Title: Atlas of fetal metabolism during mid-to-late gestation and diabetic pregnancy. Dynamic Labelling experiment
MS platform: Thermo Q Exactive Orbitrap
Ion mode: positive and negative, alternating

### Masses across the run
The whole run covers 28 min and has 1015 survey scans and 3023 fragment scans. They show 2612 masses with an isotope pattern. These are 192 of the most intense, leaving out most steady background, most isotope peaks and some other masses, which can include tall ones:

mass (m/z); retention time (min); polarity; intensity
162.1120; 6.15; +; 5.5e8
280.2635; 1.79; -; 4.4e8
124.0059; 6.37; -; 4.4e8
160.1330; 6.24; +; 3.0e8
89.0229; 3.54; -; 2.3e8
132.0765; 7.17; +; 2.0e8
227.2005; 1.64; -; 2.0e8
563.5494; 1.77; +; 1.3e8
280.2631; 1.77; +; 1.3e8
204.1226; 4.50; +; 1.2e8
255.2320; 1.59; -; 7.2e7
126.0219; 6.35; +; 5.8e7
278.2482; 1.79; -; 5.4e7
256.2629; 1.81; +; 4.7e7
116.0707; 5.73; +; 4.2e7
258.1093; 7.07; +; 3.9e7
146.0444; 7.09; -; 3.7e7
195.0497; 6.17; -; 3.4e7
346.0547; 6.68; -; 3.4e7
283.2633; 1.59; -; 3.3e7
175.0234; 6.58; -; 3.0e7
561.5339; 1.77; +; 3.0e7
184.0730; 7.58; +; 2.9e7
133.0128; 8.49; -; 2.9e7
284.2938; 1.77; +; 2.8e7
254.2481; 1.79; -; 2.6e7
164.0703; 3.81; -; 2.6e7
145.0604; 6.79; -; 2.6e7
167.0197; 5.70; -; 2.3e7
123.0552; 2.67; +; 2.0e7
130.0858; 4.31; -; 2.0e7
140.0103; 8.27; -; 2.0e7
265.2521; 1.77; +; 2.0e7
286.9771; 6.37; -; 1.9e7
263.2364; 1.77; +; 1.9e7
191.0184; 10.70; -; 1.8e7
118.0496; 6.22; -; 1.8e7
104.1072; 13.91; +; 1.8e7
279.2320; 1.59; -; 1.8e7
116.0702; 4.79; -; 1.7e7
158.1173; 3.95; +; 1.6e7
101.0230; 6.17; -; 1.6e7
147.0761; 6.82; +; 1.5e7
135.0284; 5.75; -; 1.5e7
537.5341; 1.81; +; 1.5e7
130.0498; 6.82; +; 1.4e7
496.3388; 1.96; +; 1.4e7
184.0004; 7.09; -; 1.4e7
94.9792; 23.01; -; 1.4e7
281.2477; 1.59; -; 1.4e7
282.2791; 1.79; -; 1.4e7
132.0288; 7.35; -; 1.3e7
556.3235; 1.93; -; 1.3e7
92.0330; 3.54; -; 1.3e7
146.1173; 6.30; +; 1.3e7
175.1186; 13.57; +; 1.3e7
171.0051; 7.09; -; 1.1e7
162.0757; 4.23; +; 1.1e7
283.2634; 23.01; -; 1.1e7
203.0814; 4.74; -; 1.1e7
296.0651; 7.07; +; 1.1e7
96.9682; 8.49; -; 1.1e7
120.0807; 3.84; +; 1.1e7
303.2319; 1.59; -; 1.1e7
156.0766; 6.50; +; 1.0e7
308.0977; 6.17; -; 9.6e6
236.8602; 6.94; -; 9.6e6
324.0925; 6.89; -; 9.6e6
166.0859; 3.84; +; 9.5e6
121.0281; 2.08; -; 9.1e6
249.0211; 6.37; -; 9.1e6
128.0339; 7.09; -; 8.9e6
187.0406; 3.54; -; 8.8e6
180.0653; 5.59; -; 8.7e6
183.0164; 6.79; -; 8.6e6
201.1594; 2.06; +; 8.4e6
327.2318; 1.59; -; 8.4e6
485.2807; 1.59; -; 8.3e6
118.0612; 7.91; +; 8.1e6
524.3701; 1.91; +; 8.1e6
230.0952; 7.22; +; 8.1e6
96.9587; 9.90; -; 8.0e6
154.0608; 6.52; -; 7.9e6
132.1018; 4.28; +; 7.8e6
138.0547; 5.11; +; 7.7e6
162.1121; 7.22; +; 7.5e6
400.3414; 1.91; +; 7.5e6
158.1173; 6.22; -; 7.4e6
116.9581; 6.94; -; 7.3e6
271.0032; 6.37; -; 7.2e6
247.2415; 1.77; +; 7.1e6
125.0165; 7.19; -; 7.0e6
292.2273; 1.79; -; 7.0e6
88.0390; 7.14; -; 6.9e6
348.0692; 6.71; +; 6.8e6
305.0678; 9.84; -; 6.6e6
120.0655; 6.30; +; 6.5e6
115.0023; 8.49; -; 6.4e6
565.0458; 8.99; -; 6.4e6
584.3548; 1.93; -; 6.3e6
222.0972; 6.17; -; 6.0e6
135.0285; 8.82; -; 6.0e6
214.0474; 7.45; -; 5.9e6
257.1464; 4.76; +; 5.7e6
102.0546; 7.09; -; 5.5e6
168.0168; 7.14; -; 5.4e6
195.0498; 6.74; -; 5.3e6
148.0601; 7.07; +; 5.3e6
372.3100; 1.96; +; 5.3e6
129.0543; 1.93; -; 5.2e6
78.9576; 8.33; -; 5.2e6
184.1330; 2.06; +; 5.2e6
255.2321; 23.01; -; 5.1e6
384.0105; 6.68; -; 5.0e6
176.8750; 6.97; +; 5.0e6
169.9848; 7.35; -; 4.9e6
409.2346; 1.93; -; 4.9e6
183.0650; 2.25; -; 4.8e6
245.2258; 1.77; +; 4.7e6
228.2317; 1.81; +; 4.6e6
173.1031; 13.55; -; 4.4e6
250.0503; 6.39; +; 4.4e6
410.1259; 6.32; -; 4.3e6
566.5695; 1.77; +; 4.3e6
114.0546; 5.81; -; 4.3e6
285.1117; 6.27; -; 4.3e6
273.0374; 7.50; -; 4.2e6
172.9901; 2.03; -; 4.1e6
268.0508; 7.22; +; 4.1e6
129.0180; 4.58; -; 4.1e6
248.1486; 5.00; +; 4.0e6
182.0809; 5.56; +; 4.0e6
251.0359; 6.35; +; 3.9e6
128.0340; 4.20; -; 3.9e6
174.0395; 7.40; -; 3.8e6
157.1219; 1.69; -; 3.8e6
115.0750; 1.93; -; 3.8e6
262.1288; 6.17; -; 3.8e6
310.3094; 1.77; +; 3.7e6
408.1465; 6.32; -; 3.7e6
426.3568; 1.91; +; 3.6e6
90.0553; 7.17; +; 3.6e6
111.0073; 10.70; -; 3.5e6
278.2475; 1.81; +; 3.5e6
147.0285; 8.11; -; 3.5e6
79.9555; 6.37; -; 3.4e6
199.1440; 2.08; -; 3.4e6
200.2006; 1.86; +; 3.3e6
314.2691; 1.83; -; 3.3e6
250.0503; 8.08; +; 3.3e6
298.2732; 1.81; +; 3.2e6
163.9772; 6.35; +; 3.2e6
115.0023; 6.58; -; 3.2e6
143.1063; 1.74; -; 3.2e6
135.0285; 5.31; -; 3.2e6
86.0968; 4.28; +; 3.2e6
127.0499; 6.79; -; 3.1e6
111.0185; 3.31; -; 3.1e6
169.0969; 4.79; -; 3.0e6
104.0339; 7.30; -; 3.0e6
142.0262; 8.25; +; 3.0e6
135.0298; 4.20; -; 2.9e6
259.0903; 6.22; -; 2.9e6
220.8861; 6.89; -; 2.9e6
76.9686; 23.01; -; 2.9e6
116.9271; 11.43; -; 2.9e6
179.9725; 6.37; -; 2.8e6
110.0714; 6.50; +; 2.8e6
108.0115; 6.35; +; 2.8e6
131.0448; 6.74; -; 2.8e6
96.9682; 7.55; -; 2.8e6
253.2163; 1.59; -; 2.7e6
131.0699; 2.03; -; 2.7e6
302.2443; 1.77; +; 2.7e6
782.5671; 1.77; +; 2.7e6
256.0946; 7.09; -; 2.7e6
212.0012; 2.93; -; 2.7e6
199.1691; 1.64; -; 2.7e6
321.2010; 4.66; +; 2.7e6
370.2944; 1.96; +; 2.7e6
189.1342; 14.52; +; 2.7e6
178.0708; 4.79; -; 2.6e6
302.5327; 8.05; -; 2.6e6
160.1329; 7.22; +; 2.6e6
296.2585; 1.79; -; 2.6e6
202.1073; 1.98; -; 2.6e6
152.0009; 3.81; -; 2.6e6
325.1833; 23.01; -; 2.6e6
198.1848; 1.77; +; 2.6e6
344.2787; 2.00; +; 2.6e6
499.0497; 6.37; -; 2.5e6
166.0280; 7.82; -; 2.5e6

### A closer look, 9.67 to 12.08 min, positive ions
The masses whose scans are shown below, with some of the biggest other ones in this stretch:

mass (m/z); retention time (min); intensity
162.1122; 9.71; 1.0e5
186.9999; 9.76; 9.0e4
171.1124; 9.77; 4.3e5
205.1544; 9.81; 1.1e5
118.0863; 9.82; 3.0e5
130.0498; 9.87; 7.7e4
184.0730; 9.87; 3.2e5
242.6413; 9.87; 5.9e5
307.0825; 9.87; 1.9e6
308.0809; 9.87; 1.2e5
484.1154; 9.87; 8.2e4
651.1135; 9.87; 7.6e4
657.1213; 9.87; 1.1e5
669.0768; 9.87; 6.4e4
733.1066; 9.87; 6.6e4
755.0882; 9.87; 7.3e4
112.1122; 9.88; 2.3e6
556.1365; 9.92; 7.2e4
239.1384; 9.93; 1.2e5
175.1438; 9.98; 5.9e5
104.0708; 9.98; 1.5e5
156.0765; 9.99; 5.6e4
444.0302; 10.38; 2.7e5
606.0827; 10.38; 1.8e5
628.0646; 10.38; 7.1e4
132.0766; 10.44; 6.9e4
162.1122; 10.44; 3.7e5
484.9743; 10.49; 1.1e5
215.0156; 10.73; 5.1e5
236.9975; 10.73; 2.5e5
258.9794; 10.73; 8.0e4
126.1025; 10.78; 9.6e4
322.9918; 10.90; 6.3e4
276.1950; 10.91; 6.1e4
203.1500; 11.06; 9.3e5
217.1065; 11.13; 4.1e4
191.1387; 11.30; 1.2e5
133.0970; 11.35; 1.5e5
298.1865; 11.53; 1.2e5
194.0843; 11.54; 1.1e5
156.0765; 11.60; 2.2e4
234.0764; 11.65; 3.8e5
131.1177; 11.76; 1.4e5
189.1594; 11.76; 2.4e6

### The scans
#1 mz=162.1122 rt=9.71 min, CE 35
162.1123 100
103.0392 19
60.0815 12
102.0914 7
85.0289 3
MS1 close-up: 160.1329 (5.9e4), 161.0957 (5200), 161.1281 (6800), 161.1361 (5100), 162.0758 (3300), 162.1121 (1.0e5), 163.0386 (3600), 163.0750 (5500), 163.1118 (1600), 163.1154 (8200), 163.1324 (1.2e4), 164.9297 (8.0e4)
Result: Composition C7H16NO3+; not identified further.
Assigned peaks:
60.0815 C3H10N+
85.0289 C4H5O2+
102.0914 C5H12NO+
103.0392 C4H7O3+
162.1123 precursor

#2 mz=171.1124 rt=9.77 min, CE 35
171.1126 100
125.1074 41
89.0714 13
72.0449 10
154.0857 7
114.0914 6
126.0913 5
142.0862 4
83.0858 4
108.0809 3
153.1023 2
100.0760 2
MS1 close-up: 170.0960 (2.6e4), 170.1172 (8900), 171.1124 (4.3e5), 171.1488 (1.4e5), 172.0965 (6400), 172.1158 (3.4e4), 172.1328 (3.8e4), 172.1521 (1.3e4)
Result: Composition C8H15N2O2+; not identified further.
Assigned peaks:
72.0449 C3H6NO+
83.0858 C6H11+
89.0714 C3H9N2O+
100.0760 C5H10NO+
108.0809 C7H10N+
114.0914 C6H12NO+
125.1074 C7H13N2+
126.0913 C7H12NO+
142.0862 C7H12NO2+
153.1023 C8H13N2O+
154.0857 C8H12NO2+
171.1126 precursor

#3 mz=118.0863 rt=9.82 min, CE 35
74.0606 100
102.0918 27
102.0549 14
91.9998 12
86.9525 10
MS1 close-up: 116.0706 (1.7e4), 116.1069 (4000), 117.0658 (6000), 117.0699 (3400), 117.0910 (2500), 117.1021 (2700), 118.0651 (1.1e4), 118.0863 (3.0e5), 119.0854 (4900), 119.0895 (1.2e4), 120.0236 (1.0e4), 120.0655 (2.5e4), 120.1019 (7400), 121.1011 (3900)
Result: Composition C5H12NO2+; not identified further.
Assigned peaks:
74.0606 C3H8NO+
102.0549 C4H8NO2+

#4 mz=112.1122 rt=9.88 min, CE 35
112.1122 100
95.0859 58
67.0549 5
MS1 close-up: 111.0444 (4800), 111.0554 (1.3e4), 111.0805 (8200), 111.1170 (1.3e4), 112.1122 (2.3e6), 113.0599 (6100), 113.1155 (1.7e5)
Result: Composition C7H14N+; not identified further.
Assigned peaks:
67.0549 C5H7+
95.0859 C7H11+
112.1122 precursor

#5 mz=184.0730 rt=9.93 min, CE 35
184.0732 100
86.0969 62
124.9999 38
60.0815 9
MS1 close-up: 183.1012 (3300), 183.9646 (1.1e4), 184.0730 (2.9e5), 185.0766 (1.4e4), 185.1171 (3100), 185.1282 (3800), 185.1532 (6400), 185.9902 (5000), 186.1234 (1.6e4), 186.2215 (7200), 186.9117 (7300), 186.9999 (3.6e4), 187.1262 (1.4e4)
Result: Composition C5H15NO4P+; not identified further.
Assigned peaks:
60.0815 C3H10N+
86.0969 C5H12N+
124.9999 C2H6O4P+
184.0732 precursor

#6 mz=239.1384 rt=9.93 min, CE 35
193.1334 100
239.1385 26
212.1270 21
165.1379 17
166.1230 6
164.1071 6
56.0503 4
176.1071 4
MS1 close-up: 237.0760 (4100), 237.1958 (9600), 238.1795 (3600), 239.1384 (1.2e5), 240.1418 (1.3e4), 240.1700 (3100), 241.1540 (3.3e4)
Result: Composition C12H19N2O3+; not identified further. Class: Carboxylic acids and derivatives.
Assigned peaks:
56.0503 C3H6N+
164.1071 C10H14NO+
165.1379 C10H17N2+
166.1230 C10H16NO+
176.1071 C11H14NO+
193.1334 C11H17N2O+
239.1385 precursor
Structure candidates for C12H18N2O3 [M+H]+, most likely first:
O=C(O)C1C2CNCC(C2)C2CCCC(=O)N21 (0.04)
2-amino-6-(2-formyl-5-methylpyrrol-1-yl)hexanoic acid, Cc1ccc(C=O)n1CCCCC(N)C(=O)O (in silico) (0.04)
O=C(O)C1CC2(CN1)CC1(CCCC1)NC2=O (0.03)
something else (0.89)

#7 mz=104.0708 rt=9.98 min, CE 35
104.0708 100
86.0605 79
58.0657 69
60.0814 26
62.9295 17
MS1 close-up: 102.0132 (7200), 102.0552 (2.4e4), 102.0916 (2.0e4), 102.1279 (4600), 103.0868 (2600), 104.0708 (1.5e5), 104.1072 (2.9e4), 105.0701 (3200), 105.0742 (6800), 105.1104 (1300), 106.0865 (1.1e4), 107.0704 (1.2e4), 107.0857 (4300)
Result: Likely formula C4H9NO2 ([M+H]+, ion C4H10NO2+). Class: Carboxylic acids and derivatives.
Assigned peaks:
58.0657 C3H8N+
60.0814 C3H10N+
86.0605 C4H8NO+
104.0708 precursor
Structure candidates for C4H9NO2 [M+H]+, most likely first:
3-aminoisobutanoic acid, CC(CN)C(=O)O (0.24)
something else (0.76)

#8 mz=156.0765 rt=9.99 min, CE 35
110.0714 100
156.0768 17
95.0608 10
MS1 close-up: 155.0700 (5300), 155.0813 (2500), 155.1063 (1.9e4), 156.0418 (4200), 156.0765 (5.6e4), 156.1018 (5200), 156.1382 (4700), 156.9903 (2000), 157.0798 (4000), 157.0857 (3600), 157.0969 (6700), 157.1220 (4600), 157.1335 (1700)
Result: [M+H]+ of C6H9N3O2: histidine, NC(Cc1c[nH]cn1)C(=O)O. Class: Carboxylic acids and derivatives.
Assigned peaks:
95.0608 C5H7N2+
110.0714 C5H8N3+ histidine immonium
156.0768 precursor
Structure candidates for C6H9N3O2 [M+H]+, most likely first:
histidine, NC(Cc1c[nH]cn1)C(=O)O (0.95)
something else (0.05)

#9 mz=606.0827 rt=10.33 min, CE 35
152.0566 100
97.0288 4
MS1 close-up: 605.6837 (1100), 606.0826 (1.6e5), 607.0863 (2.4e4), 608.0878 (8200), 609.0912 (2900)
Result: [M+H]+ of C16H25N5O16P2: Guanosine diphosphate mannose, Nc1nc2c(ncn2C2OC(COP(=O)(O)OP(=O)(O)OC3OC(CO)C(O)C(O)C3O)C(O)C2O)c(=O)[nH]1, or an isomer much like it. Class: Purine nucleotides.
Assigned peaks:
97.0288 C5H5O2+
152.0566 C5H6N5O+
Structure candidates for C16H25N5O16P2 [M+H]+, most likely first:
Guanosine diphosphate mannose, Nc1nc2c(ncn2C2OC(COP(=O)(O)OP(=O)(O)OC3OC(CO)C(O)C(O)C3O)C(O)C2O)c(=O)[nH]1 (0.44)
Nc1nc2c(ncn2C2OC(COP(=O)(O)OP(=O)(O)OCC3OC(O)C(O)C(O)C3O)C(O)C2O)c(=O)[nH]1 (0.08)
Nc1nc2c(ncn2C2OC(COP(=O)(OC(CO)C(O)C(O)C(O)C=O)OP(=O)(O)O)C(O)C2O)c(=O)[nH]1 (0.06)
Nc1[nH]c(=O)nc2c1ncn2C1OC(COP(=O)(O)OP(=O)(O)OC2OC(CO)C(O)C(O)C2O)C(O)C1O (0.06)
Nc1nc2c(ncn2C2OC(COP(=O)(O)OP(=O)(O)OC3(CO)OC(CO)C(O)C3O)C(O)C2O)c(=O)[nH]1 (0.04)
something else (0.32)

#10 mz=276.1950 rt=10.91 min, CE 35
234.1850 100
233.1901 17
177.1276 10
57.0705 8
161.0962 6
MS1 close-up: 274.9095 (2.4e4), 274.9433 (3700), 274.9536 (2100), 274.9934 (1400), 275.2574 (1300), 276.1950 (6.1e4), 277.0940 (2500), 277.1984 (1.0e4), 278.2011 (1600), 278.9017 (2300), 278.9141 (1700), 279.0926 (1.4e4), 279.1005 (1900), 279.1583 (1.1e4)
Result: Composition C17H26NO2+; not identified further.
Assigned peaks:
57.0705 C4H9+
161.0962 C11H13O+
177.1276 C12H17O+
233.1901 C16H25O+
234.1850 C15H24NO+
Structure candidates for C17H25NO2 [M+H]+, most likely first:
CC(C)(C)c1cc(C2CC(=O)N2)cc(C(C)(C)C)c1O (in silico) (0.10)
3-(3,5-ditert-butyl-2-hydroxyphenyl)prop-2-enamide, CC(C)(C)c1cc(C=CC(N)=O)c(O)c(C(C)(C)C)c1 (0.03)
something else (0.87)

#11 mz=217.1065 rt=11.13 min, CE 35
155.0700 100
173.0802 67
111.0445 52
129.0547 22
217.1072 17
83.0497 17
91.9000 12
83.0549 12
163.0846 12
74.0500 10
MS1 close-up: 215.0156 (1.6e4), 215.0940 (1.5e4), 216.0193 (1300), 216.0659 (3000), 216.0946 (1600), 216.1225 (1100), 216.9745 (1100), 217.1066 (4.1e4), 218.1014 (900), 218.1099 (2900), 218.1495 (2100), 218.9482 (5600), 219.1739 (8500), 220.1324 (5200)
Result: Tentative composition C10H17O5+.
Assigned peaks:
83.0497 C5H7O+
111.0445 C6H7O2+
129.0547 C6H9O3+
155.0700 C8H11O3+
173.0802 C8H13O4+
217.1072 precursor

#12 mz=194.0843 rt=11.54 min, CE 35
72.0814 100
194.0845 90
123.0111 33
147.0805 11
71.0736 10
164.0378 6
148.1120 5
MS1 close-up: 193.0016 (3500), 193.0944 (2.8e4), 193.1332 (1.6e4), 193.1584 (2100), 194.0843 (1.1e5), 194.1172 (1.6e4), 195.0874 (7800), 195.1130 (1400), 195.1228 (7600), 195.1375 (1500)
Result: Tentative composition C7H16NO3S+.
Assigned peaks:
72.0814 C4H10N+
123.0111 C3H7O3S+
164.0378 C5H10NO3S+
194.0845 precursor

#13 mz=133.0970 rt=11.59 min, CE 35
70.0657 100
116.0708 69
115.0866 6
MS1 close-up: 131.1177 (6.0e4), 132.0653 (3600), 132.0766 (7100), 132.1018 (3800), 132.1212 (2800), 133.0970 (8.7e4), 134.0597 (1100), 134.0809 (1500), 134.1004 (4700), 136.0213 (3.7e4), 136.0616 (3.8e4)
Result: [M+H]+ of C5H12N2O2, probably Ornithine, NCCCC(N)C(=O)O. Class: Carboxylic acids and derivatives.
Assigned peaks:
70.0657 C4H8N+
115.0866 C5H11N2O+
116.0708 C5H10NO2+
Structure candidates for C5H12N2O2 [M+H]+, most likely first:
Ornithine, NCCCC(N)C(=O)O (0.83)
something else (0.17)

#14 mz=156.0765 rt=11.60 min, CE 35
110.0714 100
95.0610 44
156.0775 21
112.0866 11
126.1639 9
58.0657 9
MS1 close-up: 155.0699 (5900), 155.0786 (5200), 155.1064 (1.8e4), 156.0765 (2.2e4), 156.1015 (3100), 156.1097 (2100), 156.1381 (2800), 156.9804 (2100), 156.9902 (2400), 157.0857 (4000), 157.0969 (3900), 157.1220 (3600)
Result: Likely formula C6H9N3O2 ([M+H]+, ion C6H10N3O2+).
Assigned peaks:
58.0657 C3H8N+
95.0610 C5H7N2+
110.0714 C5H8N3+
112.0866 C5H10N3+
156.0775 precursor
Structure candidates for C6H9N3O2 [M+H]+, most likely first:
histidine, NC(Cc1c[nH]cn1)C(=O)O (0.36)
something else (0.64)

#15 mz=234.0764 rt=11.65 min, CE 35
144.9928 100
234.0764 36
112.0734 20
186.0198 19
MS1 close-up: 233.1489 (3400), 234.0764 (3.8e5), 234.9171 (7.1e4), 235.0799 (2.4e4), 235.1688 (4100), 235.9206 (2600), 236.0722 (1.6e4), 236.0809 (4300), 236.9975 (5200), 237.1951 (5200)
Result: [M+Na]+ of C7H17NO4S; best candidate, uncertain: C[N+](C)(CCO)CCCS(=O)(=O)[O-]. Class: Organic sulfonic acids and derivatives.
Assigned peaks:
112.0734 C4H11NNaO+
144.9928 C3H6NaO3S+
234.0764 precursor
Structure candidates for C7H17NO4S [M+Na]+, most likely first:
C[N+](C)(CCO)CCCS(=O)(=O)[O-] (0.52)
something else (0.48)

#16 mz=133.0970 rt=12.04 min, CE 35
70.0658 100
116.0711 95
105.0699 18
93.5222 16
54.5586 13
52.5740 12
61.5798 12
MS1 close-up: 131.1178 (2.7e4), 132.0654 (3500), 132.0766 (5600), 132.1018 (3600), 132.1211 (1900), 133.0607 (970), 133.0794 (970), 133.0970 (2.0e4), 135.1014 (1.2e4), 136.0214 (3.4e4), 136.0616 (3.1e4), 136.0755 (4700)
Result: [M+H]+ of C5H12N2O2, probably Ornithine, NCCCC(N)C(=O)O. Class: Carboxylic acids and derivatives.
Assigned peaks:
70.0658 C4H8N+
116.0711 C5H10NO2+
Structure candidates for C5H12N2O2 [M+H]+, most likely first:
Ornithine, NCCCC(N)C(=O)O (0.82)
something else (0.18)

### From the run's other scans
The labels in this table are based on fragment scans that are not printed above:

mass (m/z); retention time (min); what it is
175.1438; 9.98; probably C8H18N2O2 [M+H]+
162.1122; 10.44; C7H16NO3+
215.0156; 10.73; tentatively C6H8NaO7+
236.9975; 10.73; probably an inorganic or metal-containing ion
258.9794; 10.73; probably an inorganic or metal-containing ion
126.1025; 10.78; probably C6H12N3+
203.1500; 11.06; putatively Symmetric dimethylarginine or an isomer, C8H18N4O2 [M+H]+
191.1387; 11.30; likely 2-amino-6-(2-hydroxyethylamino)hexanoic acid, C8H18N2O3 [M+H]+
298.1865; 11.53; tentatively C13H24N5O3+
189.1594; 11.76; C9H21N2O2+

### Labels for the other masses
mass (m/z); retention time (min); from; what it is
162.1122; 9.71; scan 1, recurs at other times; C7H16NO3+ (perhaps background, or a peak's tail)
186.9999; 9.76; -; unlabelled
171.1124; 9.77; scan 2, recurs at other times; C8H15N2O2+ (perhaps background, or a peak's tail)
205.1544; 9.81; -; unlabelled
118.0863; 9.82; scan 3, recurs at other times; C5H12NO2+ (perhaps background, or a peak's tail)
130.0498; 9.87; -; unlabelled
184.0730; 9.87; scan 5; C5H15NO4P+
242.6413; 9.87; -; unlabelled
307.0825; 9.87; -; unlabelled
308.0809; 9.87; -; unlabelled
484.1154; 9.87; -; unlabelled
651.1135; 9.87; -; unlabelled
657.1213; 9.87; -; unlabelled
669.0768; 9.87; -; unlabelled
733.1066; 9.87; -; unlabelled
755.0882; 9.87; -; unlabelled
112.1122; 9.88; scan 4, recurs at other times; C7H14N+ (perhaps background, or a peak's tail)
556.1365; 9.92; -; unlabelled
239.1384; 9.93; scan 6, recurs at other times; C12H19N2O3+ (perhaps background, or a peak's tail)
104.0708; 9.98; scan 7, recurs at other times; probably C4H9NO2 [M+H]+ (perhaps background, or a peak's tail)
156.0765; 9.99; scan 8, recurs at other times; histidine, C6H9N3O2 [M+H]+ (perhaps background, or a peak's tail)
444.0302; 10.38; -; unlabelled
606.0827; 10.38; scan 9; Guanosine diphosphate mannose or an isomer, C16H25N5O16P2 [M+H]+
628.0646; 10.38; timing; probably [M+Na]+ of the molecule that gives 606.0827 (Guanosine diphosphate mannose or an isomer)
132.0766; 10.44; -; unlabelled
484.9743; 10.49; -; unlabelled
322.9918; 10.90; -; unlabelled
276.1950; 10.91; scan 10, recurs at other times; C17H26NO2+ (perhaps background, or a peak's tail)
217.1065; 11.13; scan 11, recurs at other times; tentatively C10H17O5+ (perhaps background, or a peak's tail)
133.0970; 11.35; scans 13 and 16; likely Ornithine, C5H12N2O2 [M+H]+
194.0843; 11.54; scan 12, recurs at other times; tentatively C7H16NO3S+ (perhaps background, or a peak's tail)
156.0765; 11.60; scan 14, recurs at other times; probably C6H9N3O2 [M+H]+ (perhaps background, or a peak's tail)
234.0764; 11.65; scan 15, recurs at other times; tentatively C[N+](C)(CCO)CCCS(=O)(=O)[O-], C7H17NO4S [M+Na]+, usually a lab contaminant (perhaps background, or a peak's tail)
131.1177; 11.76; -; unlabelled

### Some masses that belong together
- At 10.38 min, 2 masses probably come from one molecule, Guanosine diphosphate mannose or an isomer (C16H25N5O16P2): 606.0827 [M+H]+ and 628.0646 [M+Na]+.